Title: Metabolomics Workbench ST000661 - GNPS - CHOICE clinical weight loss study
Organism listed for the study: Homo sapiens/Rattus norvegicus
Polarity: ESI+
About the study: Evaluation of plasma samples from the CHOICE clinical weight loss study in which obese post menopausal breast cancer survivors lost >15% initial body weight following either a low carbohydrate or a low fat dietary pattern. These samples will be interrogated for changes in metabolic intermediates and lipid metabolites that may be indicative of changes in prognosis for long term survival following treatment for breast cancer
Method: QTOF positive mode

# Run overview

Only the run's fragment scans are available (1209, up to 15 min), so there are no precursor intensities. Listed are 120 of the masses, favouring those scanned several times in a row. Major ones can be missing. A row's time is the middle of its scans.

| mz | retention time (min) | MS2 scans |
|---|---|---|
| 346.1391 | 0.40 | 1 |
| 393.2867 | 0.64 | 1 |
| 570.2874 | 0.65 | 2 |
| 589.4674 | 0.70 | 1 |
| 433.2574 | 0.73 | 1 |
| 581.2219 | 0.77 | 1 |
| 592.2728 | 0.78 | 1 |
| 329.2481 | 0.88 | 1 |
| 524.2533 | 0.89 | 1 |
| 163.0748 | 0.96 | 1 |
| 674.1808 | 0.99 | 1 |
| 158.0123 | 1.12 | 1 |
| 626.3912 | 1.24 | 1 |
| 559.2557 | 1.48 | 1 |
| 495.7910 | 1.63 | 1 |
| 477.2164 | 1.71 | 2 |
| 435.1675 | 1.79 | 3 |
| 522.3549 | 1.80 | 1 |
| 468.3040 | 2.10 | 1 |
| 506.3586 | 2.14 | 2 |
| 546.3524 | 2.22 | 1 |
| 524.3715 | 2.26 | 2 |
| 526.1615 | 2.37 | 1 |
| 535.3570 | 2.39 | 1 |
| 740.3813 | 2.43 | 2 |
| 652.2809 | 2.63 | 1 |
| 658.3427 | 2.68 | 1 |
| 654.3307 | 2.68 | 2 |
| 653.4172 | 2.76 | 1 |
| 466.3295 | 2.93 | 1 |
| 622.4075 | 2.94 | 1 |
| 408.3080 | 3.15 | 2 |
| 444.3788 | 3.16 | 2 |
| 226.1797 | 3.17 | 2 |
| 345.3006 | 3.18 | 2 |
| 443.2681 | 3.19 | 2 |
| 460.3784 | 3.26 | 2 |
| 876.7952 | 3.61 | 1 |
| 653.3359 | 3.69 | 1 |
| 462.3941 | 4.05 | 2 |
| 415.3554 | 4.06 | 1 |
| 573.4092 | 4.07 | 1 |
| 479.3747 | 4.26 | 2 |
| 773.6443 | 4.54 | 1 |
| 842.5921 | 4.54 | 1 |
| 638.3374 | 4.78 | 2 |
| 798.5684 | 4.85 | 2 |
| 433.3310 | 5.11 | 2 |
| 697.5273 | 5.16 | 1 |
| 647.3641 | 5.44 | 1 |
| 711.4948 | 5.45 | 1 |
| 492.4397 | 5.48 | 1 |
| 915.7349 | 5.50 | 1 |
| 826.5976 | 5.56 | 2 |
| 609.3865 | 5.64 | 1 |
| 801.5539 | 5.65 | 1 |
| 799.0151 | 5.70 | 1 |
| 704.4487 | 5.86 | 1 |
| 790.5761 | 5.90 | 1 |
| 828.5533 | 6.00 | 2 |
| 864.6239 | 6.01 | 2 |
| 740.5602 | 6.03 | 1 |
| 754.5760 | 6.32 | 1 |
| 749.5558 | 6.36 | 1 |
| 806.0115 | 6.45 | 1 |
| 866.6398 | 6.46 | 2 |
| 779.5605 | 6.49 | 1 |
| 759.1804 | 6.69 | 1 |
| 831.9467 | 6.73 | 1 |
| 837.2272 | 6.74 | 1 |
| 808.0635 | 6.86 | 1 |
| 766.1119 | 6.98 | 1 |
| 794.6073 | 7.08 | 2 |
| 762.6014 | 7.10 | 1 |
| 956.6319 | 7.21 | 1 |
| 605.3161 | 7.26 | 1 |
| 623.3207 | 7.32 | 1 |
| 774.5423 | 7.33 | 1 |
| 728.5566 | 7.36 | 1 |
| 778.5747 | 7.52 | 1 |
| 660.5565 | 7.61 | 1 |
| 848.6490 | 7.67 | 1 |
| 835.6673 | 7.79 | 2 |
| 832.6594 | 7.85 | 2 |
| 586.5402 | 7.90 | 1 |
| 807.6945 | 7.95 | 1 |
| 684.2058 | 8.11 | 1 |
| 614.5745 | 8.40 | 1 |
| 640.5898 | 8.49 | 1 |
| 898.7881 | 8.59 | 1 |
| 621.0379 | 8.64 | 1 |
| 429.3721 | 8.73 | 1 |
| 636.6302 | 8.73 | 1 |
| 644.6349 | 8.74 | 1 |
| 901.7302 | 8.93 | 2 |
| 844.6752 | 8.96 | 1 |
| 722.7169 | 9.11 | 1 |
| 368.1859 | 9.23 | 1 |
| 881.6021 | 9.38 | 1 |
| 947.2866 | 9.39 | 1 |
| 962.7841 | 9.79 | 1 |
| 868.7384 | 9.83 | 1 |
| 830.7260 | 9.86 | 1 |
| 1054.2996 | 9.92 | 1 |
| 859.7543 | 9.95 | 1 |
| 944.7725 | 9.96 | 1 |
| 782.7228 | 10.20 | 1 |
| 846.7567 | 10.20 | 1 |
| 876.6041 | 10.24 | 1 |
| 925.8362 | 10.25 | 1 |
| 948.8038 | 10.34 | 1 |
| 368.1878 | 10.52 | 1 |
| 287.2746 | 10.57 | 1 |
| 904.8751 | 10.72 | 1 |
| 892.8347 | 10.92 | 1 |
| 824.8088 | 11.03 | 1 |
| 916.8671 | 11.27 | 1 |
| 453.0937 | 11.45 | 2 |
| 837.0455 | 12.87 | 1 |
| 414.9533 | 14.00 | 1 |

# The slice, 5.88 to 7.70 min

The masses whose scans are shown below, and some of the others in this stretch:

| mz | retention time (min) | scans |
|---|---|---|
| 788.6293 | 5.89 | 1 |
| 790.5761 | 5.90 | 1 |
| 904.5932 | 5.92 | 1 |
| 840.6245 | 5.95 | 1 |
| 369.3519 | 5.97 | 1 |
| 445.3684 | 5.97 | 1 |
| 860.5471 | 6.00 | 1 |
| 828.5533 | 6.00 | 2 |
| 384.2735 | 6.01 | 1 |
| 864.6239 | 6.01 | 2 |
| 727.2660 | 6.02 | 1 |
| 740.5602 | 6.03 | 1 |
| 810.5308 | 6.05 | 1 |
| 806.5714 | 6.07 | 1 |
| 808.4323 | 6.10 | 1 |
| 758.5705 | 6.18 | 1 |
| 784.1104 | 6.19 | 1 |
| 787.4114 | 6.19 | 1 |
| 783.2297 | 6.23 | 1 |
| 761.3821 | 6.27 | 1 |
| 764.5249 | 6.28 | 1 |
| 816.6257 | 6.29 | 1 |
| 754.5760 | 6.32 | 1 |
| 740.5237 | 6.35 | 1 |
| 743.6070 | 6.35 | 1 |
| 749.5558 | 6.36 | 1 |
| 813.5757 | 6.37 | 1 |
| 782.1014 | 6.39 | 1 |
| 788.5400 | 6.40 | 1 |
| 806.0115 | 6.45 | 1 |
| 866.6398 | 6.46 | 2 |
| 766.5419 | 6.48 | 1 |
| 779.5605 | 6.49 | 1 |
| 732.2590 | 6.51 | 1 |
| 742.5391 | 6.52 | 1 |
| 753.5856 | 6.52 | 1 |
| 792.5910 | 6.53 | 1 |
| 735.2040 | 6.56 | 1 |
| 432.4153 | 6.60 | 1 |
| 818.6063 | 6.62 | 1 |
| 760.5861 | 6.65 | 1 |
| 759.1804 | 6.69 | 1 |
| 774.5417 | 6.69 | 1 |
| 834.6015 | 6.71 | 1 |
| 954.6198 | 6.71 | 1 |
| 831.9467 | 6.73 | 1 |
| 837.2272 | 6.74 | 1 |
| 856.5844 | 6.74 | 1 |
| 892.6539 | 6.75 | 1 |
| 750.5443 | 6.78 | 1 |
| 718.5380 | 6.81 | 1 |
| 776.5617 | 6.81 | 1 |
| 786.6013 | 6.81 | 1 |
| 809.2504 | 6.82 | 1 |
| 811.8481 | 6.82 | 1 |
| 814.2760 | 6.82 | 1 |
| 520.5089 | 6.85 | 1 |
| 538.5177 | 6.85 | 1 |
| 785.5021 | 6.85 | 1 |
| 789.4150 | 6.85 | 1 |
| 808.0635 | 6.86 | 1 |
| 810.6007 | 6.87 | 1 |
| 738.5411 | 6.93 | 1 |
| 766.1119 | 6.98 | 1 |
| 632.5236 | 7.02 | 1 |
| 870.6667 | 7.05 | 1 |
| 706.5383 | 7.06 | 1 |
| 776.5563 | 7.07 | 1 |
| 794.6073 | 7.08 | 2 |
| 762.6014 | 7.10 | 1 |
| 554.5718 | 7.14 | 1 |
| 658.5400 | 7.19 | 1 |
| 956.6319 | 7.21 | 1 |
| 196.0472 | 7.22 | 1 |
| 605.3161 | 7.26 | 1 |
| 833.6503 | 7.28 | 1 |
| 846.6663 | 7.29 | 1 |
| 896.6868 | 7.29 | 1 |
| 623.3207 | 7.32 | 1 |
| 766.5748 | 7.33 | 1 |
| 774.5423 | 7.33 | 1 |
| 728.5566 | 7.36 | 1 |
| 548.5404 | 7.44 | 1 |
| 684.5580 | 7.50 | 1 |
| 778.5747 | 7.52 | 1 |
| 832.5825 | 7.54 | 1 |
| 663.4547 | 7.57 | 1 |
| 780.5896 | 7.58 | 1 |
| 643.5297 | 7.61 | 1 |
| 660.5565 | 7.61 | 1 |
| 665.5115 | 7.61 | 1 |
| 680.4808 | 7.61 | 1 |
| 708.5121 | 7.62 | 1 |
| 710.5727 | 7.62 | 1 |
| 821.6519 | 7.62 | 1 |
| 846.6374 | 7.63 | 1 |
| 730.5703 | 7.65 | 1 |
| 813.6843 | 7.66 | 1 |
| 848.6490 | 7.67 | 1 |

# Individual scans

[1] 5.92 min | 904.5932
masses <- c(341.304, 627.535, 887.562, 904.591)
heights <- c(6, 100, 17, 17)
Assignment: C47H87NO13P+; most likely C47H83O13P as [M+NH4]+. No structure assigned. (p = 0.99). Likely class: Glycerophospholipids.
Peaks:
341.304 C21H41O3+
627.535 C41H71O4+
887.562 C47H84O13P+ (loss of NH3)
904.591 C47H87NO13P+ (precursor)

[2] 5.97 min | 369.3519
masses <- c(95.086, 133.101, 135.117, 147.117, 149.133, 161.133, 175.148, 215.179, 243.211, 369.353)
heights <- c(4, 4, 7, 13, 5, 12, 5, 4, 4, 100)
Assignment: Composition C27H45+; not identified further. (p = 1.00). Likely class: Steroids and steroid derivatives.
Peaks:
95.086 C7H11+
133.101 C10H13+
135.117 C10H15+
147.117 C11H15+
149.133 C11H17+
161.133 C12H17+
175.148 C13H19+
215.179 C16H23+
243.211 C18H27+
369.353 C27H45+ (precursor)

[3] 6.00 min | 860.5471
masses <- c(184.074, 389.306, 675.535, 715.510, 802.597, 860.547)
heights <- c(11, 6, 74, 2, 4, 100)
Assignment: Ion formula probably C46H80NNaO10P+. Another ion of the same compound would help confirm this. (p = 0.51).
Peaks:
389.306 C25H41O3+
860.547 C46H80NNaO10P+ (precursor)

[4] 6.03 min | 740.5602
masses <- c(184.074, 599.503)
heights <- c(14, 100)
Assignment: Composition C42H79NO7P+; not identified further. (p = 0.91).
Peaks:
184.074 C5H15NO4P+
599.503 C39H67O4+

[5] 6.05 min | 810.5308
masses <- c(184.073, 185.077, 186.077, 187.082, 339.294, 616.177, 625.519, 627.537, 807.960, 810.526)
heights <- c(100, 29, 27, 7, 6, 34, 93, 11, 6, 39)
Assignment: Lipid: PS 38:5 (C44H76NO10P, [M+H]+).
Peaks:
627.537 C41H71O4+
810.526 C44H77NO10P+ (precursor)

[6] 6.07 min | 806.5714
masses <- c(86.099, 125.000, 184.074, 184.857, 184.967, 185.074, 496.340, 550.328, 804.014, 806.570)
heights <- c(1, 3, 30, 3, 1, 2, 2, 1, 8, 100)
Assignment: PC 38:6, C46H80NO8P, [M+H]+; phosphatidylcholine by its class-specific fragments.
Peaks:
125.000 C2H6O4P+
184.074 C5H15NO4P+
806.570 C46H81NO8P+ (precursor)

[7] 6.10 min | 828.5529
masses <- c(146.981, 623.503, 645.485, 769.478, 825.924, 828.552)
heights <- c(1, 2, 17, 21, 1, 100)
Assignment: Elutes with scan 6, and the two masses fit one molecule, C46H80NO8P, as [M+H]+ there and [M+Na]+ here. That would make the ion C46H80NNaO8P+.
Peaks:
769.478 C43H71NaO8P+ (loss of C3H9N)
828.552 C46H80NNaO8P+ (precursor)

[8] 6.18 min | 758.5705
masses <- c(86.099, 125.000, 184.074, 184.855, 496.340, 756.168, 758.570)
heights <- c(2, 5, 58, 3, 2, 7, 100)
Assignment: PC 34:2, C42H80NO8P, [M+H]+; phosphatidylcholine by its class-specific fragments.
Peaks:
125.000 C2H6O4P+
184.074 C5H15NO4P+
758.570 C42H81NO8P+ (precursor)

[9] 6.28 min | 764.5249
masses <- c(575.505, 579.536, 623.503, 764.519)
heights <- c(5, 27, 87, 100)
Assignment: phosphatidylethanolamine; PE 38:6; C43H74NO8P; [M+H]+.
Peaks:
575.505 C37H67O4+
579.536 C37H71O4+
623.503 C41H67O4+
764.519 C43H75NO8P+ (precursor)

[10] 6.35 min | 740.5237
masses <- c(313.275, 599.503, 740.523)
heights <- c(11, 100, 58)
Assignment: Composition C41H75NO8P+; not identified further. (p = 0.95). Likely class: Glycerophospholipids.
Peaks:
313.275 C19H37O3+
599.503 C39H67O4+
740.523 C41H75NO8P+ (precursor)

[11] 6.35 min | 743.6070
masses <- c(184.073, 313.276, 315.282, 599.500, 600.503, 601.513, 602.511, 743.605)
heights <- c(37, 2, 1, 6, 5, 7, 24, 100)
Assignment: Fragments are those of a sphingomyelin. Mass fits SM 37:2;O2, C42H83N2O6P, as [M+H]+.
Peaks:
184.073 C5H15NO4P+
743.605 C42H84N2O6P+ (precursor)

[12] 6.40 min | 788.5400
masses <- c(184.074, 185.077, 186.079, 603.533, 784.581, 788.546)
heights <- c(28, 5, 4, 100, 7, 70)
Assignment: Lipid: PS 36:2 (C42H78NO10P, [M+H]+).
Peaks:
603.533 C39H71O4+
788.546 C42H79NO10P+ (precursor)

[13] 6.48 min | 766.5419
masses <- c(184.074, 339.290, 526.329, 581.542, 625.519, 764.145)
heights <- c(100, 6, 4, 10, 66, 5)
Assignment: Composition C43H77NO8P+; not identified further. (p = 1.00). Likely class: Glycerophospholipids.
Peaks:
184.074 C5H15NO4P+
339.290 C21H39O3+
526.329 C28H49NO6P+
625.519 C41H69O4+

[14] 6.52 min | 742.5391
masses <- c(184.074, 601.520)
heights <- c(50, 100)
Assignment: Composition C41H77NO8P+; not identified further. (p = 0.99). Likely class: Glycerophospholipids.
Peaks:
184.074 C5H15NO4P+
601.520 C39H69O4+

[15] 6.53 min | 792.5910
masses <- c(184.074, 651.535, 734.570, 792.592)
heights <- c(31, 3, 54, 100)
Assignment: Lipid: PC O-38:6 (C46H82NO7P, [M+H]+).
Peaks:
184.074 C5H15NO4P+
792.592 C46H83NO7P+ (precursor)

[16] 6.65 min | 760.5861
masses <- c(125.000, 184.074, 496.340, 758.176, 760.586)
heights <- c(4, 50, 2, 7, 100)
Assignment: [M+H]+ of PC 34:1, C42H82NO8P (rule-based lipid annotation).
Peaks:
125.000 C2H6O4P+
184.074 C5H15NO4P+
760.586 C42H83NO8P+ (precursor)

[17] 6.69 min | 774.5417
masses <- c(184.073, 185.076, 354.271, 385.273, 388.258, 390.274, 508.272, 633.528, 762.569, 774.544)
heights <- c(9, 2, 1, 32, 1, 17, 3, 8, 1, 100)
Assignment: Composition C45H77NO7P+; not identified further. (p = 1.00). Likely class: Glycerophospholipids.
Peaks:
184.073 C5H15NO4P+
633.528 C43H69O3+
774.544 C45H77NO7P+ (precursor)

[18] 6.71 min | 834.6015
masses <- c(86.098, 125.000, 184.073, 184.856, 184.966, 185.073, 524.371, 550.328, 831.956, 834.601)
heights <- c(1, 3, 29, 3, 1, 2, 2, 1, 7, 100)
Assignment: PC 40:6, C48H84NO8P, [M+H]+; phosphatidylcholine by its class-specific fragments.
Peaks:
125.000 C2H6O4P+
184.073 C5H15NO4P+
524.371 C26H55NO7P+
834.601 C48H85NO8P+ (precursor)

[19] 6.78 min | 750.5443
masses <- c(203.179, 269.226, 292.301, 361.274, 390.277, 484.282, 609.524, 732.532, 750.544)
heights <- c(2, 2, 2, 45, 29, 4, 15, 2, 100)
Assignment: C43H77NO7P+; most likely C43H76NO7P as [M+H]+. No structure assigned. (p = 0.99). Likely class: Glycerophospholipids.
Peaks:
203.179 C15H23+
292.301 C20H38N+
361.274 C23H37O3+
390.277 C20H41NO4P+
484.282 C25H43NO6P+
609.524 C41H69O3+
732.532 C43H75NO6P+ (loss of H2O)
750.544 C43H77NO7P+ (precursor)

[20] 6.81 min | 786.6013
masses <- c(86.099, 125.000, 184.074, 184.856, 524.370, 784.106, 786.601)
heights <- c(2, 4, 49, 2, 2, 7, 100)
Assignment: phosphatidylcholine; PC 36:2; C44H84NO8P; [M+H]+.
Peaks:
125.000 C2H6O4P+
184.074 C5H15NO4P+
524.370 C26H55NO7P+
786.601 C44H85NO8P+ (precursor)

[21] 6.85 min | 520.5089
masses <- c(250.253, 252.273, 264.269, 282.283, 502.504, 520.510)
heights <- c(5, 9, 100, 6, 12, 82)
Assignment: Composition C34H66NO2+; not identified further. (p = 1.00). Likely class: Sphingolipids.
Peaks:
250.253 C17H32N+
264.269 C18H34N+
520.510 C34H66NO2+ (precursor)

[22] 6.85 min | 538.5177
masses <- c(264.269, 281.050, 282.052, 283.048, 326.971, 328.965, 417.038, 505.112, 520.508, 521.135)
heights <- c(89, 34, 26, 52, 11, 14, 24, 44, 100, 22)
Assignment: ceramide; Cer 18:1;O2/16:0; C34H67NO3; [M+H]+.
Peaks:
264.269 C18H34N+
520.508 C34H66NO2+ (loss of H2O)

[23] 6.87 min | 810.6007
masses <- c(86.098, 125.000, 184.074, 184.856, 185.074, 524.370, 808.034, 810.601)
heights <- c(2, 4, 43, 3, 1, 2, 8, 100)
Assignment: Level 3: PC 38:4 | C46H84NO8P | [M+H]+.
Peaks:
125.000 C2H6O4P+
184.074 C5H15NO4P+
524.370 C26H55NO7P+
810.601 C46H85NO8P+ (precursor)

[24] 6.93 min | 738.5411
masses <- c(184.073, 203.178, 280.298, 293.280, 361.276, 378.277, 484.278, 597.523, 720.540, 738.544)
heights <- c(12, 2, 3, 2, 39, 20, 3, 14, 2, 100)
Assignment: Composition C42H77NO7P+; not identified further. (p = 1.00). Likely class: Glycerophospholipids.
Peaks:
184.073 C5H15NO4P+
203.178 C15H23+
361.276 C23H37O3+
597.523 C40H69O3+
738.544 C42H77NO7P+ (precursor)

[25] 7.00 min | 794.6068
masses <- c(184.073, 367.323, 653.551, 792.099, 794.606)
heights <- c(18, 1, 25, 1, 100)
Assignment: Lipid: PC O-38:5 (C46H84NO7P, [M+H]+).
Peaks:
184.073 C5H15NO4P+
794.606 C46H85NO7P+ (precursor)

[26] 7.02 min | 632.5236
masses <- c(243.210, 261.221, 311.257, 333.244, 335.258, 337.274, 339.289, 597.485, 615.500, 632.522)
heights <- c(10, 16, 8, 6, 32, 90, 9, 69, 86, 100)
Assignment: The fragments point to diacylglycerol: DG 18:2_18:3, C39H66O5, [M+NH4]+. Double-bond positions are not determined.
Peaks:
243.210 C18H27+
261.221 C18H29O+
311.257 C19H35O3+
333.244 C21H33O3+
335.258 C21H35O3+
337.274 C21H37O3+
339.289 C21H39O3+
597.485 C39H65O4+ (loss of H2O + NH3)
615.500 C39H67O5+ (loss of NH3)
632.522 C39H70NO5+ (precursor)

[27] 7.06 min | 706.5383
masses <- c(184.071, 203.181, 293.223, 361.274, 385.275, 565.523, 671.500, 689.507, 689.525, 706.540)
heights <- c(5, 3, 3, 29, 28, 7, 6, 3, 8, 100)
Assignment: Composition C45H72NO5+; not identified further. (p = 0.99). Likely class: Glycerolipids.
Peaks:
203.181 C15H23+
361.274 C23H37O3+
385.275 C25H37O3+
671.500 C45H67O4+ (loss of H2O + NH3)
706.540 C45H72NO5+ (precursor)

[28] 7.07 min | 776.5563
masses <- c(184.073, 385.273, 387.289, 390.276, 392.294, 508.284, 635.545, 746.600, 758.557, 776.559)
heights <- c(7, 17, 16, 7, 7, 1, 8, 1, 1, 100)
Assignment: Composition C45H79NO7P+; not identified further. (p = 1.00). Likely class: Glycerophospholipids.
Peaks:
184.073 C5H15NO4P+
387.289 C25H39O3+
390.276 C20H41NO4P+
508.284 C27H43NO6P+
635.545 C43H71O3+
776.559 C45H79NO7P+ (precursor)

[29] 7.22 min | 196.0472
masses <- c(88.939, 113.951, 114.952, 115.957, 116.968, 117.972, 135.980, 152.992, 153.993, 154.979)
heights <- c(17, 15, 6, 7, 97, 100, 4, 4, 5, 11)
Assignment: Likely inorganic or metal-containing ion. (p = 0.80)

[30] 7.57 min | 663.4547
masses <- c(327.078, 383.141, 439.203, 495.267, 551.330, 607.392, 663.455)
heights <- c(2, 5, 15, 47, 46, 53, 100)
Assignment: [M+H]+ of Tris(2,4-di-tert-butylphenyl)phosphate (C42H63O4P); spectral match. CC(C)(C)c1ccc(OP(=O)(Oc2ccc(C(C)(C)C)cc2C(C)(C)C)Oc2ccc(C(C)(C)C)cc2C(C)(C)C)c(C(C)(C)C)c1. Compound class: Organic acids and derivatives > Organic phosphoric acids and derivatives.
Peaks:
383.141 C22H24O4P+
439.203 C26H32O4P+
495.267 C30H40O4P+
551.330 C34H48O4P+
607.392 C38H56O4P+ (loss of C4H8)
663.455 C42H64O4P+ (precursor)

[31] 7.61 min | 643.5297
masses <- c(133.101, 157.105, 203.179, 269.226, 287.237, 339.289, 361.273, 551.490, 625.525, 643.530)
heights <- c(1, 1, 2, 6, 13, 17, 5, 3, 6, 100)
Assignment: C41H71O5+; most likely C41H70O5 as [M+H]+. No structure assigned. (p = 0.98). Likely class: Glycerolipids.
Peaks:
133.101 C10H13+
203.179 C15H23+
269.226 C20H29+
287.237 C20H31O+
339.289 C21H39O3+
361.273 C23H37O3+
643.530 C41H71O5+ (precursor)

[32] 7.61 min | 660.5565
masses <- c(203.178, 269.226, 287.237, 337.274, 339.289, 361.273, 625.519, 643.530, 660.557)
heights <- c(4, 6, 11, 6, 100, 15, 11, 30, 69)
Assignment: Elutes with scan 31, and together they fit one molecule, C41H70O5, as [M+H]+ there and [M+NH4]+ here. The fragments point to diacylglycerol: DG 18:1_20:4, C41H70O5, [M+NH4]+.
Peaks:
269.226 C20H29+
287.237 C20H31O+
337.274 C21H37O3+
339.289 C21H39O3+
361.273 C23H37O3+
625.519 C41H69O4+ (loss of H2O + NH3)
643.530 C41H71O5+ (loss of NH3)
660.557 C41H74NO5+ (precursor)

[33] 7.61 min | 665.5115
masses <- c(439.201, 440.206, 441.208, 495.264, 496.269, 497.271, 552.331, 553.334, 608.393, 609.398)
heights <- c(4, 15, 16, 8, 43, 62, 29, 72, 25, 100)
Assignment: Comes out with scan 32, and together they fit one molecule, C41H70O5, as [M+NH4]+ there and [M+Na]+ here. That would make the ion C41H70NaO5+.

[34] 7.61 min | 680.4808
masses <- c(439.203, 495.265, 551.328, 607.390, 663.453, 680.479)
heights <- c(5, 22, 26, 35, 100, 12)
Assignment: Comes out with scan 30, and together they fit one molecule, C42H63O4P, as [M+H]+ there and [M+NH4]+ here. Likely Tris(2,4-di-tert-butylphenyl)phosphate, CC(C)(C)c1ccc(OP(=O)(Oc2ccc(C(C)(C)C)cc2C(C)(C)C)Oc2ccc(C(C)(C)C)cc2C(C)(C)C)c(C(C)(C)C)c1 (C42H63O4P, [M+NH4]+). (p = 0.73). Likely class: Organic phosphoric acids and derivatives.
Peaks:
439.203 C26H32O4P+
495.265 C30H40O4P+
551.328 C34H48O4P+
607.390 C38H56O4P+ (loss of C4H11N)
663.453 C42H64O4P+ (loss of NH3)
680.479 C42H67NO4P+ (precursor)
Chance of each structure for C42H63O4P [M+NH4]+:
0.73 Tris(2,4-di-tert-butylphenyl)phosphate, CC(C)(C)c1ccc(OP(=O)(Oc2ccc(C(C)(C)C)cc2C(C)(C)C)Oc2ccc(C(C)(C)C)cc2C(C)(C)C)c(C(C)(C)C)c1
0.04 tris(3,5-ditert-butylphenyl) phosphate, CC(C)(C)c1cc(OP(=O)(Oc2cc(C(C)(C)C)cc(C(C)(C)C)c2)Oc2cc(C(C)(C)C)cc(C(C)(C)C)c2)cc(C(C)(C)C)c1
0.23 something else

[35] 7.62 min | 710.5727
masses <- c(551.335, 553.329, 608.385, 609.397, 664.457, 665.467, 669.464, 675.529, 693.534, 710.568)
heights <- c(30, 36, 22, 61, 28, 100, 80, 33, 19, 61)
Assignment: Ion formula probably C45H76NO5+. A better scan would help confirm this. Some main peaks are unassigned, so the spectrum may be mixed.

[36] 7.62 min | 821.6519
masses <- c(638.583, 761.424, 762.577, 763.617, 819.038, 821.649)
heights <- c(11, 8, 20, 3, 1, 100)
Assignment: C46H91N2NaO6P+; most likely C46H91N2O6P as [M+Na]+. No structure assigned. (p = 0.96). Likely class: Sphingolipids.
Peaks:
762.577 C43H82NNaO6P+ (loss of C3H9N)
821.649 C46H91N2NaO6P+ (precursor)

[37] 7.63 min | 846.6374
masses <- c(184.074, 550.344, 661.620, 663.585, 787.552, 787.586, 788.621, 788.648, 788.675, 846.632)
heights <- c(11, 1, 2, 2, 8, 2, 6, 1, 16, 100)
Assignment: ether phosphatidylcholine; PC O-42:7; C50H88NO7P; [M+H]+. Sum composition; the individual chains are not resolved.
Peaks:
184.074 C5H15NO4P+
661.620 C46H79NO+•
787.586 C47H82NO6P+•
846.632 C50H89NO7P+ (precursor)

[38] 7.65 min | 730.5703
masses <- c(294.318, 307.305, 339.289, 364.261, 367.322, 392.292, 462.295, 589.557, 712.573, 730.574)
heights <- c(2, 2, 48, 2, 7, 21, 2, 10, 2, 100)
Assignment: Tentatively the lipid PE O-36:2 (C41H80NO7P, [M+H]+). (p = 0.54).
Peaks:
294.318 C20H40N+
339.289 C21H39O3+
367.322 C23H43O3+
392.292 C20H43NO4P+
589.557 C39H73O3+
730.574 C41H81NO7P+ (precursor)

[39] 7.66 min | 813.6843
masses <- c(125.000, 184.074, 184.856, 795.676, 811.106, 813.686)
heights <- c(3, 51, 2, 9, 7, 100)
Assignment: Lipid: SM 42:2;O2 (C47H93N2O6P, [M+H]+).
Peaks:
125.000 C2H6O4P+
184.074 C5H15NO4P+
795.676 C47H92N2O5P+ (loss of H2O)
813.686 C47H94N2O6P+ (precursor)

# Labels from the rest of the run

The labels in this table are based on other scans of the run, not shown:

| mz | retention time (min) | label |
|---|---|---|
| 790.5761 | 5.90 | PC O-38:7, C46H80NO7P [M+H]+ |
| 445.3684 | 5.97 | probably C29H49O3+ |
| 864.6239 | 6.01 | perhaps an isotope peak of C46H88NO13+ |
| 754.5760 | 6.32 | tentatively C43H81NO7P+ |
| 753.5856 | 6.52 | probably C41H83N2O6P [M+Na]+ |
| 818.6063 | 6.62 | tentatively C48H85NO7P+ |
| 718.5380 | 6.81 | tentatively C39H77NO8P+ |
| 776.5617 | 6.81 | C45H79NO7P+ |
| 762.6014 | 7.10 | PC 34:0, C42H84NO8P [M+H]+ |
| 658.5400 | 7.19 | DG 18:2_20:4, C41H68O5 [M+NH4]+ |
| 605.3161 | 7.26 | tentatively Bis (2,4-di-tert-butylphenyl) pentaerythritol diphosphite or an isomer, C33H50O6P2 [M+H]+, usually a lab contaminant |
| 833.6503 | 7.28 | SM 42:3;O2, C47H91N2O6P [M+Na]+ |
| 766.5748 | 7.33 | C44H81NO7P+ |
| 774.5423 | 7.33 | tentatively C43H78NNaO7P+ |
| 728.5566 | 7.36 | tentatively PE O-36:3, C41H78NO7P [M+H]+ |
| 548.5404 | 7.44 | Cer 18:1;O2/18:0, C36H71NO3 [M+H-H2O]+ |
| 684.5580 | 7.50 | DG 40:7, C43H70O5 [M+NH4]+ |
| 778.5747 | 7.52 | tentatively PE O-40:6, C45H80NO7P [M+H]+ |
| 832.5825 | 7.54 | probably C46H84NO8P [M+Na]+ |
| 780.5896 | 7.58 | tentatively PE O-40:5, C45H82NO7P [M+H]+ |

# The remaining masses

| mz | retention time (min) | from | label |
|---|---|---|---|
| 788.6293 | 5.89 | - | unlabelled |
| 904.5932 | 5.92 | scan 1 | probably C47H83O13P [M+NH4]+ |
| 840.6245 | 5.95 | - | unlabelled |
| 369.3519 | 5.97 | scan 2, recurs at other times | C27H45+ (perhaps background, or a peak's tail) |
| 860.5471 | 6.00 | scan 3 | tentatively C46H80NNaO10P+ |
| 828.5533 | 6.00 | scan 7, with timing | probably [M+Na]+ of the molecule that gives 806.5714 (PC 38:6) |
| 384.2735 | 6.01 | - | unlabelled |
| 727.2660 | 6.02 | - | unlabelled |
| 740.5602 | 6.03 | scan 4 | C42H79NO7P+ |
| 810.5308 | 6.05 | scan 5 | PS 38:5, C44H76NO10P [M+H]+ |
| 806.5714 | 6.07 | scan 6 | PC 38:6, C46H80NO8P [M+H]+ |
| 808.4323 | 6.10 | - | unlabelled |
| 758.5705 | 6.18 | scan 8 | PC 34:2, C42H80NO8P [M+H]+ |
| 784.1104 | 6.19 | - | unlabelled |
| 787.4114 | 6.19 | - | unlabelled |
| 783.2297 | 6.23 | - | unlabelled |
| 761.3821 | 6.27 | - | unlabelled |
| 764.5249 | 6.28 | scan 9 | PE 38:6, C43H74NO8P [M+H]+ |
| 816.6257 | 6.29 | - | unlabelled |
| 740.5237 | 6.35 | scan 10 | C41H75NO8P+ |
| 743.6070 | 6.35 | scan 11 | SM 37:2;O2, C42H83N2O6P [M+H]+ |
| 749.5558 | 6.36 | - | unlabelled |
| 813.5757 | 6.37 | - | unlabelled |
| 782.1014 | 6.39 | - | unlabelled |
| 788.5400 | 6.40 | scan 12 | PS 36:2, C42H78NO10P [M+H]+ |
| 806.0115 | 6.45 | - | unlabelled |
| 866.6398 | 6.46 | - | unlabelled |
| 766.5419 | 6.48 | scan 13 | C43H77NO8P+ |
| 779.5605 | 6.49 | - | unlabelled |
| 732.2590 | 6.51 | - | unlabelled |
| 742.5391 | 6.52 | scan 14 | C41H77NO8P+ |
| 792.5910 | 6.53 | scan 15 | PC O-38:6, C46H82NO7P [M+H]+ |
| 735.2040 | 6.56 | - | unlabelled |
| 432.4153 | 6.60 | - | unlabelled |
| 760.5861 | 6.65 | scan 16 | PC 34:1, C42H82NO8P [M+H]+ |
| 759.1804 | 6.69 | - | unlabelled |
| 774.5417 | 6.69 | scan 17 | C45H77NO7P+ |
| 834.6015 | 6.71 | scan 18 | PC 40:6, C48H84NO8P [M+H]+ |
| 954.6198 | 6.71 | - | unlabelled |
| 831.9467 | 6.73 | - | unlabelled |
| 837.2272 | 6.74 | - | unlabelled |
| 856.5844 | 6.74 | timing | probably [M+Na]+ of the molecule that gives 834.6015 (PC 40:6) |
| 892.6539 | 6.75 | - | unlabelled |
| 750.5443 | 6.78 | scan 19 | probably C43H76NO7P [M+H]+ |
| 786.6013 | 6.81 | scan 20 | PC 36:2, C44H84NO8P [M+H]+ |
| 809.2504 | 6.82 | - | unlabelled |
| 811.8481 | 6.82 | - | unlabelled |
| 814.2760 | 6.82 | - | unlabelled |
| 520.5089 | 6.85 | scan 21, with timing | probably [M+H-H2O]+ of the molecule that gives 538.5177 (Cer 18:1;O2/16:0) |
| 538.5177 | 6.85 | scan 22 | Cer 18:1;O2/16:0, C34H67NO3 [M+H]+ |
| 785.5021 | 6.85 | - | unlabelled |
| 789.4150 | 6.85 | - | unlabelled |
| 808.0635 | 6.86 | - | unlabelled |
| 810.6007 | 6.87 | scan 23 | PC 38:4, C46H84NO8P [M+H]+ |
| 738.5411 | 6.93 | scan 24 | C42H77NO7P+ |
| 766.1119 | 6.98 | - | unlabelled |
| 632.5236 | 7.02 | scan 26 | DG 18:2_18:3, C39H66O5 [M+NH4]+ |
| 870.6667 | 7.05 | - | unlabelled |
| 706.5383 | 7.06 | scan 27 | C45H72NO5+ |
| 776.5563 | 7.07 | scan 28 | C45H79NO7P+ |
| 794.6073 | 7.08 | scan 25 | PC O-38:5, C46H84NO7P [M+H]+ |
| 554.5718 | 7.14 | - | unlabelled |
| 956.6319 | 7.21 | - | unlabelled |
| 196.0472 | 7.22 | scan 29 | probably an inorganic or metal-containing ion |
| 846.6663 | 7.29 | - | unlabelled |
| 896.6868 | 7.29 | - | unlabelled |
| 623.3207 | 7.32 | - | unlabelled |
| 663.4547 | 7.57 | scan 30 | putatively Tris(2,4-di-tert-butylphenyl)phosphate, C42H63O4P [M+H]+, usually a lab contaminant |
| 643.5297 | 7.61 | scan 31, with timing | probably [M+H]+ of the molecule that gives 660.5565 (DG 18:1_20:4) |
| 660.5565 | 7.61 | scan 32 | DG 18:1_20:4, C41H70O5 [M+NH4]+ |
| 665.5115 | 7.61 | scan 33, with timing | probably [M+Na]+ of the molecule that gives 660.5565 (DG 18:1_20:4) |
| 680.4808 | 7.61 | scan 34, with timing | probably [M+NH4]+ of the molecule that gives 663.4547 (putatively Tris(2,4-di-tert-butylphenyl)phosphate), usually a lab contaminant |
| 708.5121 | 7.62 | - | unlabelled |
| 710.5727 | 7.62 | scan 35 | tentatively C45H76NO5+ (the spectrum may be mixed) |
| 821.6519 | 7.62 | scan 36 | probably C46H91N2O6P [M+Na]+ |
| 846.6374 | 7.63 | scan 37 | PC O-42:7, C50H88NO7P [M+H]+ |
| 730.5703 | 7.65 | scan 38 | tentatively PE O-36:2, C41H80NO7P [M+H]+ |
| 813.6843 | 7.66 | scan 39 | SM 42:2;O2, C47H93N2O6P [M+H]+ |
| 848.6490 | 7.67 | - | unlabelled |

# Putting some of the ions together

- At 6.07 min, 2 masses probably come from one molecule, PC 38:6 (C46H80NO8P): 806.5714 [M+H]+ and 828.5533 [M+Na]+.
- At 6.71 min, 2 masses probably come from one molecule, PC 40:6 (C48H84NO8P): 834.6015 [M+H]+ and 856.5844 [M+Na]+.
- At 6.85 min, 2 masses probably come from one molecule, Cer 18:1;O2/16:0 (C34H67NO3): 538.5177 [M+H]+ and 520.5089 [M+H-H2O]+.
- At 7.57 min, 2 masses probably come from one molecule, putatively Tris(2,4-di-tert-butylphenyl)phosphate (C42H63O4P), usually a lab contaminant: 663.4547 [M+H]+ and 680.4808 [M+NH4]+.
- At 7.61 min, 3 masses probably come from one molecule, DG 18:1_20:4 (C41H70O5): 660.5565 [M+NH4]+, 643.5297 [M+H]+ and 665.5115 [M+Na]+.